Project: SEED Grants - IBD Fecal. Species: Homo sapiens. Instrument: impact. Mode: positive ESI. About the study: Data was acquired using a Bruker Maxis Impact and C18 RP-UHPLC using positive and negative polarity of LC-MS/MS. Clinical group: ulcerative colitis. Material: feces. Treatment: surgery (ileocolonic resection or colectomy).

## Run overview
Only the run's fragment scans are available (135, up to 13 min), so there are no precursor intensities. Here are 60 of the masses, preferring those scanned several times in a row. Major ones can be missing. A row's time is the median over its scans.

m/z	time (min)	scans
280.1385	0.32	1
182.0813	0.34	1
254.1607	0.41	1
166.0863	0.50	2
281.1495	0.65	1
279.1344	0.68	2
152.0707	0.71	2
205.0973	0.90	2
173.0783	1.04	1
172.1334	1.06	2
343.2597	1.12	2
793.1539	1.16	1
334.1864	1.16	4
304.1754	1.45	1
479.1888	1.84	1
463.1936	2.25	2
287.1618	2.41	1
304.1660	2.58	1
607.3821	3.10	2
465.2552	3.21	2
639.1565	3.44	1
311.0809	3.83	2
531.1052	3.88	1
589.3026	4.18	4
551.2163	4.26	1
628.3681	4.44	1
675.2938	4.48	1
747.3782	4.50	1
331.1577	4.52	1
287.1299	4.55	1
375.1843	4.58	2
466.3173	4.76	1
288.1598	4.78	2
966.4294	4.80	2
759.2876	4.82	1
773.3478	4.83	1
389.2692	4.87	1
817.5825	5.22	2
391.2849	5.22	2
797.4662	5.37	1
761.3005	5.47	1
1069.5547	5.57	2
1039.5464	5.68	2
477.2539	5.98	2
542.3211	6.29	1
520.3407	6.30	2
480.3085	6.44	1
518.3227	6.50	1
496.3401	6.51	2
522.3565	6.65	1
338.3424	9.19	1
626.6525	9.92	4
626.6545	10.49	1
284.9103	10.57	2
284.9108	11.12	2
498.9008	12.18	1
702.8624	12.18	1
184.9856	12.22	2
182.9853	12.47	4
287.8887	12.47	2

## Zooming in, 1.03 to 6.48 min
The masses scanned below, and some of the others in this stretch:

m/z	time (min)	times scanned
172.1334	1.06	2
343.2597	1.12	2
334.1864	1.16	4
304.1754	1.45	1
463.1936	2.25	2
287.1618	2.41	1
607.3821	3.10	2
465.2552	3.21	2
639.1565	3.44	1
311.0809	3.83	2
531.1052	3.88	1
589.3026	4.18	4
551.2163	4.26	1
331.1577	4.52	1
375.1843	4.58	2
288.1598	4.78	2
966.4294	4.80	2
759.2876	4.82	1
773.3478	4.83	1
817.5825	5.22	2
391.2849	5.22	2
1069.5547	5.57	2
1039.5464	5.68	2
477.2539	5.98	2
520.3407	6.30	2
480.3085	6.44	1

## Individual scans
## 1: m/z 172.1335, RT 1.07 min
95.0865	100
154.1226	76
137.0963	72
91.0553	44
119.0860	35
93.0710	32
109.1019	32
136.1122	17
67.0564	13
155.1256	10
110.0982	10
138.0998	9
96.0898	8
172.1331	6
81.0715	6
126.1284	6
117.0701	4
[M+H]+ of gabapentin (C9H17NO2); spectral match. NCC1(CC(=O)O)CCCCC1.
Assigned peaks:
  172.1331: C9H18NO2+ precursor
  154.1226: C9H16NO+ (loss of H2O)
  137.0963: C9H13O+ (loss of H2O + NH3)
  136.1122: C9H14N+ (loss of 2 H2O)
  126.1284: C8H16N+ (loss of CH2O2)
  119.0860: C9H11+ (loss of 2 H2O + NH3)
  109.1019: C8H13+ (loss of CH5NO2)
  95.0865: C7H11+ (loss of C2H7NO2)
  93.0710: C7H9+
  91.0553: C7H7+

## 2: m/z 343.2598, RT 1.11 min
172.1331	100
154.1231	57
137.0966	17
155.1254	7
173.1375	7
Appears at about the same time as scan 1, and the two masses fit one molecule, C9H17NO2, as [M+H]+ there and [2M+H]+ here. The ion is then C18H35N2O4+.
Assigned peaks:
  172.1331: C9H18NO2+
  154.1231: C9H16NO+
  137.0966: C9H13O+

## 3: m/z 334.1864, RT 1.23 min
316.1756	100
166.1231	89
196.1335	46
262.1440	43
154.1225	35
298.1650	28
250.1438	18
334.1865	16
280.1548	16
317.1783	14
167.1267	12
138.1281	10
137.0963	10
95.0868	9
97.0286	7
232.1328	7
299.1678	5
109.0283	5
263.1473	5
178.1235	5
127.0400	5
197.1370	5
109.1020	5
Likely formula C15H27NO7 ([M+H]+, ion C15H28NO7+). (p = 0.91).
Assigned peaks:
  334.1865: C15H28NO7+ precursor
  316.1756: C15H26NO6+ (loss of H2O)
  298.1650: C15H24NO5+ (loss of 2 H2O)
  280.1548: C15H22NO4+ (loss of 3 H2O)
  262.1440: C15H20NO3+
  250.1438: C14H20NO3+
  196.1335: C11H18NO2+
  178.1235: C11H16NO+
  166.1231: C10H16NO+
  154.1225: C9H16NO+
  138.1281: C9H16N+
  137.0963: C9H13O+
  127.0400: C6H7O3+
  109.1020: C8H13+
  109.0283: C6H5O2+
  97.0286: C5H5O2+
  95.0868: C7H11+

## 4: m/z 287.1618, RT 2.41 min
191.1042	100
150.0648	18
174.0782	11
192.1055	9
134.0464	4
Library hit: abacavir; C14H18N6O; [M+H]+; Nc1nc(NC2CC2)c2ncn(C3C=CC(CO)C3)c2n1. Compound class: Nucleosides, nucleotides, and analogues / Nucleoside and nucleotide analogues.
Assigned peaks:
  191.1042: C8H11N6+ from *n1cnc2c(NC3CC3)nc(N)nc21
  174.0782: C8H8N5+
  134.0464: C5H4N5+

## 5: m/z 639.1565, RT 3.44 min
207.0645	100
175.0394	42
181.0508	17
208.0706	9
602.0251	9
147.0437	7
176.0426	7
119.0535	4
Best formula C28H21F3N8O7 as [M+H]+; not identified further.
Assigned peaks:
  175.0394: C10H7O3+

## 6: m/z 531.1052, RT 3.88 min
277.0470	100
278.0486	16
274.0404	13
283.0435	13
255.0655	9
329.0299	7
Ion formula C30H20NaO8+; adduct and structure open. (p = 0.99).
Assigned peaks:
  329.0299: C16H9O8+
  277.0470: C15H10NaO4+
  255.0655: C15H11O4+

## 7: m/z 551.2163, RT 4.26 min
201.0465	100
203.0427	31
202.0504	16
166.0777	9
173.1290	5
Likely formula C27H35ClN2O8 ([M+H]+, ion C27H36ClN2O8+). (p = 0.97). Likely class: Benzene and substituted derivatives.
Possible structures for C27H35ClN2O8 [M+H]+ (probability):
  0.19 O=C(O)C1OC(OCCOCCN2CCN(C(c3ccccc3)c3ccc(Cl)cc3)CC2)C(O)C(O)C1O (in silico)
  0.81 none of these
Assigned peaks:
  203.0427: C4H12ClN2O5+
  201.0465: C13H10Cl+
  173.1290: C8H17N2O2+

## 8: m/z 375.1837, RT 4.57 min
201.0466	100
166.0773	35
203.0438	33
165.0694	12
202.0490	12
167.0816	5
Putatively Hydroxyzine (C21H27ClN2O2, [M+H]+): OCCOCCN1CCN(C(c2ccccc2)c2ccc(Cl)cc2)CC1.
Assigned peaks:
  201.0466: C13H10Cl+ from *C(c1ccccc1)c1ccc(Cl)cc1
  166.0773: C13H10+•
  165.0694: C13H9+

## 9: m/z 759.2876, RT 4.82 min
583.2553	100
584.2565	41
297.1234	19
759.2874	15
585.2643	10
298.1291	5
Likely formula C39H42N4O12 ([M+H]+, ion C39H43N4O12+). (p = 0.96).
Assigned peaks:
  759.2874: C39H43N4O12+ precursor
  585.2643: C37H35N3O4+•
  297.1234: C17H17N2O3+

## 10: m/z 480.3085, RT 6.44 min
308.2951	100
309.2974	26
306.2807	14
Likely formula C23H46NO7P ([M+H]+, ion C23H47NO7P+). (p = 0.91). Likely class: Glycerophospholipids.
Possible structures for C23H46NO7P [M+H]+ (probability):
  0.49 GP-NAE 18:1, CCCCCCCCC=CCCCCCCCC(=O)NCCOP(=O)(O)OCC(O)CO
  0.03 CCCCCCCCC=CCCCCCCCC(=O)C(CN)OP(=O)(O)OCC(O)CO
  0.48 none of these
Assigned peaks:
  308.2951: C20H38NO+
  306.2807: C20H36NO+

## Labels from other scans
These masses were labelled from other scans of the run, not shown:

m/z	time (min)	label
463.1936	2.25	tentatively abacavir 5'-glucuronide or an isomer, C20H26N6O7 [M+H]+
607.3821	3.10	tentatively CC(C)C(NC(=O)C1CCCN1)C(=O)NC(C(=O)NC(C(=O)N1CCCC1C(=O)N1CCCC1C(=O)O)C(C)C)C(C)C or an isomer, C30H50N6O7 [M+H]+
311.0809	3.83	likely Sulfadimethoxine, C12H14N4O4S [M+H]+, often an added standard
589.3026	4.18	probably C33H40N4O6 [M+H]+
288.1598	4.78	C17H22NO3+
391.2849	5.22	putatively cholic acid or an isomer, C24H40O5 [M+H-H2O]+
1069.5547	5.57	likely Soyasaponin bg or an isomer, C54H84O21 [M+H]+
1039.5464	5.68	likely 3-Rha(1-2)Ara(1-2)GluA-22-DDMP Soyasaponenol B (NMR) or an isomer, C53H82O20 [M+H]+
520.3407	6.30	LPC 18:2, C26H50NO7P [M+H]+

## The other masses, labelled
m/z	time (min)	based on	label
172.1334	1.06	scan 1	putatively gabapentin, C9H17NO2 [M+H]+
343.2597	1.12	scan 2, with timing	probably [2M+H]+ of the molecule that gives 172.1334 (putatively gabapentin)
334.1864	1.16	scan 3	probably C15H27NO7 [M+H]+
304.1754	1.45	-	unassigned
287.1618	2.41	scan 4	putatively abacavir, C14H18N6O [M+H]+
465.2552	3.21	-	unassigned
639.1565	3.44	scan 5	probably C28H21F3N8O7 [M+H]+
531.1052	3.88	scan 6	C30H20NaO8+
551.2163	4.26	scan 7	probably C27H35ClN2O8 [M+H]+
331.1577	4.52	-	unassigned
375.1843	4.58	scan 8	putatively Hydroxyzine, C21H27ClN2O2 [M+H]+
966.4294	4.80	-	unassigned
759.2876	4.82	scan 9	probably C39H42N4O12 [M+H]+
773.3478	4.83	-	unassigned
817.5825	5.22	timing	probably [2M+H]+ of the molecule that gives 391.2849 (putatively cholic acid or an isomer)
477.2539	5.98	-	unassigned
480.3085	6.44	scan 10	probably C23H46NO7P [M+H]+

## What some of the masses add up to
- At 1.06 min, 2 masses probably come from one molecule, putatively gabapentin (C9H17NO2): 172.1334 [M+H]+ and 343.2597 [2M+H]+.
- At 5.22 min, 2 masses probably come from one molecule, putatively cholic acid or an isomer (C24H40O5): 391.2849 [M+H-H2O]+ and 817.5825 [2M+H]+.